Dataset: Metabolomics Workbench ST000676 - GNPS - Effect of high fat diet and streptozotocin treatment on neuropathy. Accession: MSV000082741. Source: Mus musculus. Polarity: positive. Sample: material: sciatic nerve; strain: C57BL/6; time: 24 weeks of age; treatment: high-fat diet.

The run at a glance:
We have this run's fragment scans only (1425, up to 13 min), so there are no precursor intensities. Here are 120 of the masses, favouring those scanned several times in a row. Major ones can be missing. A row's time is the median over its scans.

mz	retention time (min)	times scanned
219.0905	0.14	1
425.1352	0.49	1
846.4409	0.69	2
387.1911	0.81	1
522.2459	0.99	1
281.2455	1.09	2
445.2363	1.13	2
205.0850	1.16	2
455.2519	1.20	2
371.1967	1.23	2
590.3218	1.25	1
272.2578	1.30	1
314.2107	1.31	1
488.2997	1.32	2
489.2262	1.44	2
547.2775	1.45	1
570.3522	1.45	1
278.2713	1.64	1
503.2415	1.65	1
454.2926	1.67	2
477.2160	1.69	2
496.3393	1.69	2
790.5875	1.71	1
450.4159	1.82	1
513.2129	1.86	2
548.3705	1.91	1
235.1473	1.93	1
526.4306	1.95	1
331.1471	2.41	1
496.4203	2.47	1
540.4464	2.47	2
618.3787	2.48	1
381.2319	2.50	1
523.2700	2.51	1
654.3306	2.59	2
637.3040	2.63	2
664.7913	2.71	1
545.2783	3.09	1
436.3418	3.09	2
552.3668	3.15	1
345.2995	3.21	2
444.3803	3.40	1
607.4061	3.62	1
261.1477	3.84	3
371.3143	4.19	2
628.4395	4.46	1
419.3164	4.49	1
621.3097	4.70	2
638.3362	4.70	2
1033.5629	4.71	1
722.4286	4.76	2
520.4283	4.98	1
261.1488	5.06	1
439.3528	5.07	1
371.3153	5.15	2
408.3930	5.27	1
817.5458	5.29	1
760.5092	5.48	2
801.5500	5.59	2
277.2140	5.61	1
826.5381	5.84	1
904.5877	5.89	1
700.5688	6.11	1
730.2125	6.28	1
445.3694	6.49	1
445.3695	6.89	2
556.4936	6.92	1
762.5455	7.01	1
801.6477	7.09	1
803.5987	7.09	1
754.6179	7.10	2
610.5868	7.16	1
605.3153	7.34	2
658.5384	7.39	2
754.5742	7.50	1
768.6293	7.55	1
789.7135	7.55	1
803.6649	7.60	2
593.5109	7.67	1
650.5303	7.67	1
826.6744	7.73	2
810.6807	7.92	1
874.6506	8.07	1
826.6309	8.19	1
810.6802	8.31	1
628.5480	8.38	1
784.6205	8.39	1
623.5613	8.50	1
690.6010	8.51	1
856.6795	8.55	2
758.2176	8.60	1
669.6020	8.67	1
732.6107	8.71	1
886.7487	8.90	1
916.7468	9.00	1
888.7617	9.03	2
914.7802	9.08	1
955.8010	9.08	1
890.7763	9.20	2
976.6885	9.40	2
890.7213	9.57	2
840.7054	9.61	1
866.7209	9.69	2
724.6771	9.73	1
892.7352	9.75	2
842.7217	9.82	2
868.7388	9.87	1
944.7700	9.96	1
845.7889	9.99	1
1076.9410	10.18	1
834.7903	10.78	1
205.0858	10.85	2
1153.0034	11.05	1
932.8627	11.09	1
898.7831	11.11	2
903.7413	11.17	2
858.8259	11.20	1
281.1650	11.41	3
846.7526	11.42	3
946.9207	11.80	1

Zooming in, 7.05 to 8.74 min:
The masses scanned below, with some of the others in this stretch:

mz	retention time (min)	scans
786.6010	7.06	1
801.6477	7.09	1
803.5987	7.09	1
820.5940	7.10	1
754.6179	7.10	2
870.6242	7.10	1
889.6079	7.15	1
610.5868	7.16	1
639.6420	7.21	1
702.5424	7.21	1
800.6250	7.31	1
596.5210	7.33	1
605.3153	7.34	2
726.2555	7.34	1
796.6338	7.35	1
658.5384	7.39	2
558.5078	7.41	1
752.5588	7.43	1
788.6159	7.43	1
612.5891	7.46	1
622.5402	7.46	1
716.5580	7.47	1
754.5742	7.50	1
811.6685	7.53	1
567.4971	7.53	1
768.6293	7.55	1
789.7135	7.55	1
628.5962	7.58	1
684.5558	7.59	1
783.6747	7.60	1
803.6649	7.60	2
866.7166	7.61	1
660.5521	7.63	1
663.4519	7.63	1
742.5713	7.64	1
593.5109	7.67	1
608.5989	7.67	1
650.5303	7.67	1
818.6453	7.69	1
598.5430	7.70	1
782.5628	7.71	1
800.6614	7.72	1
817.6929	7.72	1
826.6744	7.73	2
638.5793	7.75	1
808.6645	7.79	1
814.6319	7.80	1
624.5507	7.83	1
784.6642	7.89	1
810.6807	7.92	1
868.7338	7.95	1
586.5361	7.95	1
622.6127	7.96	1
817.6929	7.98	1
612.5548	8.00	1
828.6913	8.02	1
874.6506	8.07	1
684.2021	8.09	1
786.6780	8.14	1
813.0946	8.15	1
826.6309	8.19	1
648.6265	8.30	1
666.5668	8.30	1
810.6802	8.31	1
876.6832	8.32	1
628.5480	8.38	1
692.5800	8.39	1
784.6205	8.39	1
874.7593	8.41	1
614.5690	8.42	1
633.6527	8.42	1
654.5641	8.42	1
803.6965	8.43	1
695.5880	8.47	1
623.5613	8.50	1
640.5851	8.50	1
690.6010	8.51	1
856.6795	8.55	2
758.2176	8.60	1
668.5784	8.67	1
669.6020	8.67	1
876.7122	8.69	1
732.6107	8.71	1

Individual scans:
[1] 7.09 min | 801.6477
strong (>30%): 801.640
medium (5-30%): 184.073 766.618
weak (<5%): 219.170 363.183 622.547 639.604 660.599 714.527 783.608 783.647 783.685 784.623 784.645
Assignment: Ion formula probably C45H90N2O7P+. Confidence 0.61.
Peaks: m/z 801.640 precursor; m/z 784.623 C45H87NO7P+ loss of NH3; m/z 783.608 C45H86NO7P+•; m/z 219.170 C10H23N2O3+; m/z 184.073 C5H15NO4P+

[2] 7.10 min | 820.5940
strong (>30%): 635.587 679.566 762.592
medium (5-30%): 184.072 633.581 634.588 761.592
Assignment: Tentatively the lipid PS 38:1 (C44H84NO10P, [M+H]+). The selected precursor is its M+2 isotope peak. Confidence 0.68.

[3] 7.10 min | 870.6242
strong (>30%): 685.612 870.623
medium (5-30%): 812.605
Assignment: The ion is C48H89NO10P+. Confidence 1.00. Likely class: Glycerophospholipids.
Peaks: m/z 870.623 precursor; m/z 685.612 C45H81O4+

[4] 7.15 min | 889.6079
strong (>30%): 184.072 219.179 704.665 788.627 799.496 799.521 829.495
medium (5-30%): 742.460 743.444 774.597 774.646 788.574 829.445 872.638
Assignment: Tentatively the lipid PC 42:9;O (C50H82NO9P, [M+NH4]+).

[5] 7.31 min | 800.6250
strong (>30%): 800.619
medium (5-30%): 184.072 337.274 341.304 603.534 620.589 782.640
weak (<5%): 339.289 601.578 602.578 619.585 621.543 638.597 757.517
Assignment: Fragments are those of a monogalactosyldiacylglycerol. Mass fits MGDG 36:2, C45H82O10, as [M+NH4]+.
Peaks: m/z 800.619 precursor; m/z 638.597 C44H78O2+•; m/z 621.543 C39H73O5+; m/z 620.589 C44H76O+•; m/z 603.534 C39H71O4+; m/z 602.578 C44H74+•; m/z 341.304 C21H41O3+; m/z 339.289 C21H39O3+; m/z 337.274 C21H37O3+

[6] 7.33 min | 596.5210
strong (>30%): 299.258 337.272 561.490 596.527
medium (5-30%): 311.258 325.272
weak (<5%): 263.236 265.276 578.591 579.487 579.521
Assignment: diacylglycerol; DG 33:2; C36H66O5; [M+NH4]+.
Peaks: m/z 596.527 precursor; m/z 561.490 C36H65O4+ loss of H2O + NH3; m/z 337.272 C21H37O3+; m/z 325.272 C20H37O3+; m/z 311.258 C19H35O3+; m/z 299.258 C18H35O3+; m/z 263.236 C18H31O+

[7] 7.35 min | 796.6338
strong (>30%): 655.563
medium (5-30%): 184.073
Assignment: Ion formula probably C44H89N2NaO6P+. The selected precursor is its M+1 isotope peak.

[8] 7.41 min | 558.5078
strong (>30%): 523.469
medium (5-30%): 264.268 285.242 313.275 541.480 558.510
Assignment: DG 14:0_16:0, C33H64O5, [M+NH4]+; diacylglycerol by its class-specific fragments.
Peaks: m/z 558.510 precursor; m/z 541.480 C33H65O5+ loss of NH3; m/z 523.469 C33H63O4+ loss of H2O + NH3; m/z 313.275 C19H37O3+; m/z 285.242 C17H33O3+; m/z 264.268 C18H34N+

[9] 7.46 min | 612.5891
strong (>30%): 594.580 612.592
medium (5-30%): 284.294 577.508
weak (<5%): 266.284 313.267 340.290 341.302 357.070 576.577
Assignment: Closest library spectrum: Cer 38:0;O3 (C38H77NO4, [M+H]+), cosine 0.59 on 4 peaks; too weak to name it. Formula candidates: C38H78NO4+ 0.93. The first would be C38H77NO4 as [M+H]+. Under C38H78NO4+: peaks explained: 594.580 C38H76NO3+, 284.294 C18H38NO+, 266.284 C18H36N+. Mass differences fit H2O to 594.580.

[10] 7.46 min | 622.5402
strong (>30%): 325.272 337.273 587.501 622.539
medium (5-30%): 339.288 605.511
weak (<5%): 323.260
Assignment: [M+NH4]+ of DG 17:1_18:2, C38H68O5 (rule-based lipid annotation). Double-bond positions are not determined.
Peaks: m/z 622.539 precursor; m/z 605.511 C38H69O5+ loss of NH3; m/z 587.501 C38H67O4+ loss of H2O + NH3; m/z 339.288 C21H39O3+; m/z 337.273 C21H37O3+; m/z 325.272 C20H37O3+

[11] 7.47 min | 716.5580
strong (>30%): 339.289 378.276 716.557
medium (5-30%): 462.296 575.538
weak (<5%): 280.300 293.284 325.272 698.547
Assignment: The ion is C40H79NO7P+. Confidence 1.00. Likely class: Glycerophospholipids.
Peaks: m/z 716.557 precursor; m/z 698.547 C40H77NO6P+ loss of H2O; m/z 575.538 C38H71O3+; m/z 462.296 C23H45NO6P+; m/z 339.289 C21H39O3+; m/z 325.272 C20H37O3+; m/z 293.284 C20H37O+

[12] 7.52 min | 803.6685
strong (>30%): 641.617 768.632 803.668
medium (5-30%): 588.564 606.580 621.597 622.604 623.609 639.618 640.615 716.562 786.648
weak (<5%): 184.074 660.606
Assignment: Tentatively the lipid HexCer 39:1;O3 (C45H87NO9, [M+NH4]+). Confidence 0.58.
Peaks: m/z 803.668 precursor; m/z 786.648 C45H88NO9+ loss of NH3; m/z 768.632 C45H86NO8+ loss of H2O + NH3; m/z 716.562 C40H78NO9+ loss of C5H13N; m/z 660.606 C43H80O4+•; m/z 641.617 C39H81N2O4+; m/z 640.615 C44H80O2+•; m/z 639.618 C43H79N2O+; m/z 622.604 C44H78O+•; m/z 621.597 C44H77O+; m/z 606.580 C39H76NO3+

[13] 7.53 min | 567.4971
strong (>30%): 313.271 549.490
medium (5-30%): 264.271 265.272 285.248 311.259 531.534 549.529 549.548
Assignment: C35H67O5+; most likely C35H66O5 as [M+H]+. No structure assigned. Confidence 0.99. Likely class: Glycerolipids.
Peaks: m/z 549.490 C35H65O4+ loss of H2O; m/z 311.259 C19H35O3+

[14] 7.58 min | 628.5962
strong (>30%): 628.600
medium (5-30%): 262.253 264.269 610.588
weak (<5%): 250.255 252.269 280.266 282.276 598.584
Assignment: C42H78NO2+; most likely C42H79NO3 as [M+H-H2O]+. No structure assigned. Confidence 0.99. Likely class: Sphingolipids.
Peaks: m/z 628.600 precursor; m/z 610.588 C42H76NO+ loss of H2O; m/z 264.269 C18H34N+; m/z 262.253 C18H32N+; m/z 252.269 C17H34N+

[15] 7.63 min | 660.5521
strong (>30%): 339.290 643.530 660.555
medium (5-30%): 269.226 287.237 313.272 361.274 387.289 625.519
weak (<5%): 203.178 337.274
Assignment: [M+NH4]+ of DG 38:5, C41H70O5 (rule-based lipid annotation).
Peaks: m/z 660.555 precursor; m/z 643.530 C41H71O5+ loss of NH3; m/z 625.519 C41H69O4+ loss of H2O + NH3; m/z 387.289 C25H39O3+; m/z 361.274 C23H37O3+; m/z 339.290 C21H39O3+; m/z 313.272 C19H37O3+; m/z 287.237 C20H31O+; m/z 269.226 C20H29+; m/z 203.178 C15H23+

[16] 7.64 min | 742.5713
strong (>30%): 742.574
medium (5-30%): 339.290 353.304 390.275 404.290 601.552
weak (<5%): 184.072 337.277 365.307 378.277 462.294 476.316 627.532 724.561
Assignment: The ion is C42H81NO7P+. Confidence 0.98. Likely class: Glycerophospholipids.
Peaks: m/z 742.574 precursor; m/z 724.561 C42H79NO6P+ loss of H2O; m/z 627.532 C41H71O4+; m/z 601.552 C40H73O3+; m/z 462.294 C23H45NO6P+; m/z 404.290 C21H43NO4P+; m/z 390.275 C20H41NO4P+; m/z 353.304 C22H41O3+; m/z 339.290 C21H39O3+; m/z 184.072 C5H15NO4P+

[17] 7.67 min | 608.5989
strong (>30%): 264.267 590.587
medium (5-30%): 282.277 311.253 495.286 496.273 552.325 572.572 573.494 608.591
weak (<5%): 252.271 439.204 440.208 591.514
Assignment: The fragments point to ceramide: Cer 18:1;O2/21:0, C39H77NO3, [M+H]+.
Peaks: m/z 608.591 precursor; m/z 590.587 C39H76NO2+ loss of H2O; m/z 572.572 C39H74NO+ loss of 2 H2O; m/z 282.277 C18H36NO+; m/z 264.267 C18H34N+

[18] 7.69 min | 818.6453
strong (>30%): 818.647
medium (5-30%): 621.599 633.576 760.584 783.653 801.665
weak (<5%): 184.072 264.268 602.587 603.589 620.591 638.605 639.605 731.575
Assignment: Lipid HexCer 41:2;O2 (C47H89NO8, [M+Na]+); chains and positions are not fixed. Another ion of the same compound would help confirm this. Confidence 0.92.
Peaks: m/z 818.647 precursor; m/z 760.584 C44H81NaO8+•; m/z 621.599 C44H77O+; m/z 620.591 C38H79NNaO3+

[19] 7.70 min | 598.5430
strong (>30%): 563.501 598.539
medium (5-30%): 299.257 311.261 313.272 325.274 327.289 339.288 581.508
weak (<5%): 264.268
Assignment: Fragments are those of a diacylglycerol. Mass fits DG 33:1, C36H68O5, as [M+NH4]+.
Peaks: m/z 598.539 precursor; m/z 581.508 C36H69O5+ loss of NH3; m/z 563.501 C36H67O4+ loss of H2O + NH3; m/z 339.288 C21H39O3+; m/z 327.289 C20H39O3+; m/z 325.274 C20H37O3+; m/z 313.272 C19H37O3+; m/z 299.257 C18H35O3+

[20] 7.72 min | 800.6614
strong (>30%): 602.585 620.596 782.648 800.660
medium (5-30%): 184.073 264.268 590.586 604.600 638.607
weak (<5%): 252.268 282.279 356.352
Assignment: The ion is C46H90NO9+. Confidence 1.00. Likely class: Fatty Acyls.
Peaks: m/z 800.660 precursor; m/z 782.648 C46H88NO8+ loss of H2O; m/z 638.607 C40H80NO4+; m/z 620.596 C40H78NO3+; m/z 604.600 C40H78NO2+; m/z 602.585 C40H76NO2+; m/z 590.586 C39H76NO2+; m/z 264.268 C18H34N+; m/z 252.268 C17H34N+

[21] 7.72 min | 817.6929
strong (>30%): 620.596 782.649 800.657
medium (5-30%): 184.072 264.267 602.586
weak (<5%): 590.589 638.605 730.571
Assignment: C46H93N2O9+; most likely C46H89NO9 as [M+NH4]+. No structure assigned. Confidence 0.83.
Peaks: m/z 800.657 C46H90NO9+ loss of NH3; m/z 782.649 C46H88NO8+ loss of H2O + NH3; m/z 638.605 C40H80NO4+; m/z 620.596 C40H78NO3+; m/z 264.267 C18H34N+

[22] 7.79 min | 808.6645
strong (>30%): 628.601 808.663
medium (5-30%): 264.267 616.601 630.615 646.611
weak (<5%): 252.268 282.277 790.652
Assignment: Fragments are those of a hexosylceramide. Mass fits HexCer 18:1;O2/24:2, C48H89NO8, as [M+H]+.
Peaks: m/z 808.663 precursor; m/z 790.652 C48H88NO7+ loss of H2O; m/z 646.611 C42H80NO3+; m/z 630.615 C42H80NO2+; m/z 628.601 C42H78NO2+; m/z 616.601 C41H78NO2+; m/z 264.267 C18H34N+; m/z 252.268 C17H34N+

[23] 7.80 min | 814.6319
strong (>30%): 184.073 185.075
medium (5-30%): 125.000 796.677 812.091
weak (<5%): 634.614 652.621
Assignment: PC 38:2, C46H88NO8P, [M+H]+; phosphatidylcholine by its class-specific fragments. Only the total of carbons and double bonds is known.
Peaks: m/z 652.621 C41H82NO4+; m/z 184.073 C5H15NO4P+; m/z 125.000 C2H6O4P+

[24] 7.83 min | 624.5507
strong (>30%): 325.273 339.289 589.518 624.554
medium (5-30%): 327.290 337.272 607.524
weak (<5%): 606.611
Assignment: C38H74NO5+; most likely C38H70O5 as [M+NH4]+. No structure assigned. Confidence 1.00. Likely class: Glycerolipids.
Peaks: m/z 624.554 precursor; m/z 607.524 C38H71O5+ loss of NH3; m/z 589.518 C38H69O4+ loss of H2O + NH3; m/z 339.289 C21H39O3+; m/z 337.272 C21H37O3+; m/z 327.290 C20H39O3+; m/z 325.273 C20H37O3+

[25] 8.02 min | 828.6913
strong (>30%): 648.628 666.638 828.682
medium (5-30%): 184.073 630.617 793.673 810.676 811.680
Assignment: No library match. No confident formula. Mass differences fit C6H10O5 to 666.638, C6H12O6 to 648.628.

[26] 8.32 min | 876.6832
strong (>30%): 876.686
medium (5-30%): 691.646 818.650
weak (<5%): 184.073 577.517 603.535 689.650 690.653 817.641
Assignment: Ion formula probably C50H95NNaO9+. Another ion of the same compound would help confirm this. Confidence 0.75.
Peaks: m/z 876.686 precursor; m/z 817.641 C47H88NNaO8+•; m/z 689.650 C47H86NaO+; m/z 603.535 C39H71O4+

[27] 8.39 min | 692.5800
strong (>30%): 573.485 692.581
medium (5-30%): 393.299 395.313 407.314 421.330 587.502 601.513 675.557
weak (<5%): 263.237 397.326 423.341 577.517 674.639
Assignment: Ion formula probably C42H78NO6+.
Peaks: m/z 692.581 precursor; m/z 675.557 C42H75O6+ loss of NH3; m/z 601.513 C39H69O4+ loss of C3H9NO2; m/z 587.502 C38H67O4+; m/z 577.517 C37H69O4+; m/z 573.485 C37H65O4+; m/z 421.330 C26H45O4+; m/z 407.314 C25H43O4+; m/z 395.313 C24H43O4+; m/z 393.299 C24H41O4+; m/z 263.237 C18H31O+

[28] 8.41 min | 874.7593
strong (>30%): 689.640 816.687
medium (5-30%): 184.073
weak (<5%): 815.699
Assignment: Ion formula probably C58H100NO4+. Another ion of the same compound would help confirm this. Confidence 0.67.
Peaks: m/z 816.687 C54H90NO4+ loss of C4H10; m/z 689.640 C45H85O4+

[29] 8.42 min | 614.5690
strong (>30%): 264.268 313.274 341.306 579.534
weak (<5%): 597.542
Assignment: The ion is C37H76NO5+. Confidence 1.00. Likely class: Glycerolipids.
Peaks: m/z 597.542 C37H73O5+ loss of NH3; m/z 579.534 C37H71O4+ loss of H2O + NH3; m/z 341.306 C21H41O3+; m/z 313.274 C19H37O3+; m/z 264.268 C18H34N+

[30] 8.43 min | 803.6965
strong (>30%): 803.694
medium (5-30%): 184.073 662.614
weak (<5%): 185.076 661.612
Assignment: SM 41:0;O2, C46H95N2O6P, [M+H]+; sphingomyelin by its class-specific fragments.
Peaks: m/z 803.694 precursor; m/z 662.614 C39H85NO4P+; m/z 184.073 C5H15NO4P+

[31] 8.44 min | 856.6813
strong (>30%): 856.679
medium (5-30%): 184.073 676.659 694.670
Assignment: C49H95NO8P+; most likely C49H94NO8P as [M+H]+. No structure assigned. Confidence 0.73.
Peaks: m/z 856.679 precursor; m/z 694.670 C44H88NO4+; m/z 676.659 C44H86NO3+; m/z 184.073 C5H15NO4P+

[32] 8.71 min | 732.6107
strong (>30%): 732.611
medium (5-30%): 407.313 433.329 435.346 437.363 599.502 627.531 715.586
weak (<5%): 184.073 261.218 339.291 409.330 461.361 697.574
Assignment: [M+NH4]+ of TG 42:4, C45H78O6 (rule-based lipid annotation). Sum composition; the individual chains are not resolved.
Peaks: m/z 732.611 precursor; m/z 715.586 C45H79O6+ loss of NH3; m/z 697.574 C45H77O5+ loss of H2O + NH3; m/z 627.531 C41H71O4+; m/z 599.502 C39H67O4+; m/z 461.361 C29H49O4+; m/z 437.363 C27H49O4+; m/z 435.346 C27H47O4+; m/z 433.329 C27H45O4+; m/z 409.330 C25H45O4+; m/z 407.313 C25H43O4+

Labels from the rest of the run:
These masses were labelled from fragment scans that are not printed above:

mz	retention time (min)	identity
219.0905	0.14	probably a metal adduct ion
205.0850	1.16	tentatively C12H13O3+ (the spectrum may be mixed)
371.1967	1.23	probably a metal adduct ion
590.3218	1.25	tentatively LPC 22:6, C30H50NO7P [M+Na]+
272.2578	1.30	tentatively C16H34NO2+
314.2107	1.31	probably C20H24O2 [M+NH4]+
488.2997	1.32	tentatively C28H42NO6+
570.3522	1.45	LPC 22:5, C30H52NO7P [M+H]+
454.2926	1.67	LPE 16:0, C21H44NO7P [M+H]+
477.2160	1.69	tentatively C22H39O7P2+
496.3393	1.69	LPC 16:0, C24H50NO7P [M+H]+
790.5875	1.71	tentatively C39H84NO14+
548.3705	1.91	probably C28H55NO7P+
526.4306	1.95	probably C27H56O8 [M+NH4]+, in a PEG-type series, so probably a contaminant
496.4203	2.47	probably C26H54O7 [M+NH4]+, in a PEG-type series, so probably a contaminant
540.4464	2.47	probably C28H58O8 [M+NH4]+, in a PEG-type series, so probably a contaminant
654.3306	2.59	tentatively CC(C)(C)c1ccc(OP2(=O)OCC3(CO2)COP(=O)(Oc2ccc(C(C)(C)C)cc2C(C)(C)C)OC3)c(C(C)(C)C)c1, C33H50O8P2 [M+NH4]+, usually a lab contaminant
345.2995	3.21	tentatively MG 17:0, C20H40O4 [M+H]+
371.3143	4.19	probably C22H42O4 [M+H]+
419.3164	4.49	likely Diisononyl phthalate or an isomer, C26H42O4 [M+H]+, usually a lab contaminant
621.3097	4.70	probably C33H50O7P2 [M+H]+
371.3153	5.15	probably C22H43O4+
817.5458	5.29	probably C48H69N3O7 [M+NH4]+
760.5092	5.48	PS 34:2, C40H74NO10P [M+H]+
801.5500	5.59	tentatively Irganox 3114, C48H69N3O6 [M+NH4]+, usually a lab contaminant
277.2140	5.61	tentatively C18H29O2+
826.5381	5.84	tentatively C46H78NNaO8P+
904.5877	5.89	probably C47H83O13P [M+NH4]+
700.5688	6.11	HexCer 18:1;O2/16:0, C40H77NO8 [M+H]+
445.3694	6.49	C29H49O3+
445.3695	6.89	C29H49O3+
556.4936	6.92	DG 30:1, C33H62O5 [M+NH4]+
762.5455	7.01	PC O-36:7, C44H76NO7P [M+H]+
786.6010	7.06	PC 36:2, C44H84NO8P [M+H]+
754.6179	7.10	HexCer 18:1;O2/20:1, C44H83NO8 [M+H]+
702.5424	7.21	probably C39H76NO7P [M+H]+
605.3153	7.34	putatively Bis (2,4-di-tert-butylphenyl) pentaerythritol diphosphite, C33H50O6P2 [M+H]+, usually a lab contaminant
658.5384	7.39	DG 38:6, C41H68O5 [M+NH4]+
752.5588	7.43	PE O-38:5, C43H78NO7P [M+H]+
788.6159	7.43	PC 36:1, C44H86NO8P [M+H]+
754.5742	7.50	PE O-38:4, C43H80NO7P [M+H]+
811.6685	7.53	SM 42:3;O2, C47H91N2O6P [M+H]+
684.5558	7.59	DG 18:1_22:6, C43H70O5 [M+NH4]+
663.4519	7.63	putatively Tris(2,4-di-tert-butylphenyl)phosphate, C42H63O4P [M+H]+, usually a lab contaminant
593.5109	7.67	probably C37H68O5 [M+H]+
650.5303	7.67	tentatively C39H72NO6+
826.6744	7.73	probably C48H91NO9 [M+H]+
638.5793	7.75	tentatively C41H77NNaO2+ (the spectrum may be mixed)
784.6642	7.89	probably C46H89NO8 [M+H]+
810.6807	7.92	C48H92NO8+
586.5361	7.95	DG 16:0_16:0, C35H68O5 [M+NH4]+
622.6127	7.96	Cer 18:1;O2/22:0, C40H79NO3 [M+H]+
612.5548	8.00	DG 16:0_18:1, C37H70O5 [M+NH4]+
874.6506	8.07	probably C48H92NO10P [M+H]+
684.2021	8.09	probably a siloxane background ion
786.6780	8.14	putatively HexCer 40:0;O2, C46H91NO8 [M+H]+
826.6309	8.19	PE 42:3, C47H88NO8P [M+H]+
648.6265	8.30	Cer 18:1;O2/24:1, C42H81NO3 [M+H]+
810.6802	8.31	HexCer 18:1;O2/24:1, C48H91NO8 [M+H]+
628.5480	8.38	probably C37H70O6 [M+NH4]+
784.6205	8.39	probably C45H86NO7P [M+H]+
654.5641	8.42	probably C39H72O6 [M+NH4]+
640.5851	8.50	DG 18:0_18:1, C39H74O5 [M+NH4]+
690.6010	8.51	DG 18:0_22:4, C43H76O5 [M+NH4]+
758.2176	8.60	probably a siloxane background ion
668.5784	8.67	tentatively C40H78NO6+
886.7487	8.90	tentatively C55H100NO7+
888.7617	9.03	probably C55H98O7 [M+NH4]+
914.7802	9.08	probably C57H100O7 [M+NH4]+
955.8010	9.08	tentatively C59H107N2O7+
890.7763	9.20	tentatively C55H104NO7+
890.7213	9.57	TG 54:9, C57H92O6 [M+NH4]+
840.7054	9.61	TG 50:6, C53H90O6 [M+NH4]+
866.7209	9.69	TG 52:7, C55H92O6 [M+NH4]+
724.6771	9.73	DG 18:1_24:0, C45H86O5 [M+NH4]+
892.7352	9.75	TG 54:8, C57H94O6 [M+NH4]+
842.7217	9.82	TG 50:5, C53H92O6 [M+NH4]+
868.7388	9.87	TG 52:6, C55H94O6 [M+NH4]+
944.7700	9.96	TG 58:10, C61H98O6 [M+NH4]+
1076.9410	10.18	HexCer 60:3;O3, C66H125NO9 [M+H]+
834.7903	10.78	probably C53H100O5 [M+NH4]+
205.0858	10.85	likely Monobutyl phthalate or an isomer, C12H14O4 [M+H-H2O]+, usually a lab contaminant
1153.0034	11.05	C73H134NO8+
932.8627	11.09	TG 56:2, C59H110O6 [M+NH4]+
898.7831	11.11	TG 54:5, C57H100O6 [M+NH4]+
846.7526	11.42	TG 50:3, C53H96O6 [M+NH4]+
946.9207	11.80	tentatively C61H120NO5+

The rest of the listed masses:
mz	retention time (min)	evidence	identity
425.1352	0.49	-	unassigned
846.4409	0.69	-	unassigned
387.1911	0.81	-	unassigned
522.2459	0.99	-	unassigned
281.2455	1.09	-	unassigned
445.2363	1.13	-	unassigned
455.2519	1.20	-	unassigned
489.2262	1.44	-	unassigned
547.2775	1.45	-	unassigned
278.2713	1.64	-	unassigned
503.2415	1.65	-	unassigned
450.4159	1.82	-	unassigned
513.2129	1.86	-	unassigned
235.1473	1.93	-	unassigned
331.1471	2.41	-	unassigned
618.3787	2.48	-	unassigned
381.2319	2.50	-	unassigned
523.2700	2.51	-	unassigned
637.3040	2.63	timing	probably [M+H]+ of the molecule that gives 654.3306 (C33H50O8P2), usually a lab contaminant
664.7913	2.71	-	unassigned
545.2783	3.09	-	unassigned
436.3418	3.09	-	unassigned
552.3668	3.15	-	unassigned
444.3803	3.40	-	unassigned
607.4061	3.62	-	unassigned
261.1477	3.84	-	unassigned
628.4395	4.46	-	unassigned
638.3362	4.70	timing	probably [M+NH4]+ of the molecule that gives 621.3097 (C33H50O7P2)
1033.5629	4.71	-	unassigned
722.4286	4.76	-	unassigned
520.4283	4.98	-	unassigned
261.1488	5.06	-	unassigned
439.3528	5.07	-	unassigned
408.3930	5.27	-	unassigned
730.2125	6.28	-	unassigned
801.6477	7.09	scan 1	tentatively C45H90N2O7P+
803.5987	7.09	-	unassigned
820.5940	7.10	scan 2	perhaps an isotope peak of C44H85NO10P+
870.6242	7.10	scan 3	C48H89NO10P+
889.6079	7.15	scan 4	tentatively PC 42:9;O, C50H82NO9P [M+NH4]+
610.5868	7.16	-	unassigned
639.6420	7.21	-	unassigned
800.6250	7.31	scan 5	MGDG 36:2, C45H82O10 [M+NH4]+
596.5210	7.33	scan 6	DG 33:2, C36H66O5 [M+NH4]+
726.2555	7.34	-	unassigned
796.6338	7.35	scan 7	perhaps an isotope peak of C44H89N2NaO6P+
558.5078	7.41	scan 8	DG 14:0_16:0, C33H64O5 [M+NH4]+
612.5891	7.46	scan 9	unassigned
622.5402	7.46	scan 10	DG 17:1_18:2, C38H68O5 [M+NH4]+
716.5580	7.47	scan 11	C40H79NO7P+
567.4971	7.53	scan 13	probably C35H66O5 [M+H]+
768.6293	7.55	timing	probably [M+H-H2O]+ of the molecule that gives 803.6649 (tentatively HexCer 39:1;O3)
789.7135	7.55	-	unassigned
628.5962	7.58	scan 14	probably C42H79NO3 [M+H-H2O]+
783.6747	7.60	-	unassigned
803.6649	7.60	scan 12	tentatively HexCer 39:1;O3, C45H87NO9 [M+NH4]+
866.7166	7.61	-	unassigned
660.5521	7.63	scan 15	DG 38:5, C41H70O5 [M+NH4]+
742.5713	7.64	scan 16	C42H81NO7P+
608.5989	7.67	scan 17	Cer 18:1;O2/21:0, C39H77NO3 [M+H]+
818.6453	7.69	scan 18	likely HexCer 41:2;O2, C47H89NO8 [M+Na]+
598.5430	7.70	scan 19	DG 33:1, C36H68O5 [M+NH4]+
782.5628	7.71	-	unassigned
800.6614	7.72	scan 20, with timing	probably [M+H]+ of the molecule that gives 817.6929 (C46H89NO9)
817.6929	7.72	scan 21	probably C46H89NO9 [M+NH4]+
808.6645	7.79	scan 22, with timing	HexCer 18:1;O2/24:2, C48H89NO8 [M+H]+, though it may just be [M+H-H2O]+ of the molecule that gives 826.6744 (C48H91NO9)
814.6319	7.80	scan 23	PC 38:2, C46H88NO8P [M+H]+
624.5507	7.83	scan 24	probably C38H70O5 [M+NH4]+
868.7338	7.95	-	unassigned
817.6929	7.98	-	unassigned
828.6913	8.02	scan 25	unassigned
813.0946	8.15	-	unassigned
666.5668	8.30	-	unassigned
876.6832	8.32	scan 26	tentatively C50H95NNaO9+
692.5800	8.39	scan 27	tentatively C42H78NO6+
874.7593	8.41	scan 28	tentatively C58H100NO4+
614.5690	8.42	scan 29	C37H76NO5+
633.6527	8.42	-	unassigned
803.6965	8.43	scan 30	SM 41:0;O2, C46H95N2O6P [M+H]+
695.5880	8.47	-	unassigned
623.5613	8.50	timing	probably [M+H]+ of the molecule that gives 640.5851 (DG 18:0_18:1)
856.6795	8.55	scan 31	probably C49H94NO8P [M+H]+
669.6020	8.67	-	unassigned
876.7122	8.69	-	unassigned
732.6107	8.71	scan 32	TG 42:4, C45H78O6 [M+NH4]+
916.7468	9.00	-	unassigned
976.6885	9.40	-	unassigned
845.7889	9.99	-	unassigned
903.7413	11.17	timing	probably [M+Na]+ of the molecule that gives 898.7831 (TG 54:5)
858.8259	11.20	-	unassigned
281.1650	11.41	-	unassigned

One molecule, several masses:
- At 2.59 min, 2 masses probably come from one molecule, tentatively CC(C)(C)c1ccc(OP2(=O)OCC3(CO2)COP(=O)(Oc2ccc(C(C)(C)C)cc2C(C)(C)C)OC3)c(C(C)(C)C)c1 (C33H50O8P2), usually a lab contaminant: 654.3306 [M+NH4]+ and 637.3040 [M+H]+.
- At 4.70 min, 2 masses probably come from one molecule, C33H50O7P2: 621.3097 [M+H]+ and 638.3362 [M+NH4]+.
- At 7.60 min, 2 masses probably come from one molecule, tentatively HexCer 39:1;O3 (C45H87NO9): 803.6649 [M+NH4]+ and 768.6293 [M+H-H2O]+.
- At 7.72 min, 2 masses probably come from one molecule, C46H89NO9: 817.6929 [M+NH4]+ and 800.6614 [M+H]+.
- At 8.50 min, 2 masses probably come from one molecule, DG 18:0_18:1 (C39H74O5): 640.5851 [M+NH4]+ and 623.5613 [M+H]+.
- At 11.11 min, 2 masses probably come from one molecule, TG 54:5 (C57H100O6): 898.7831 [M+NH4]+ and 903.7413 [M+Na]+.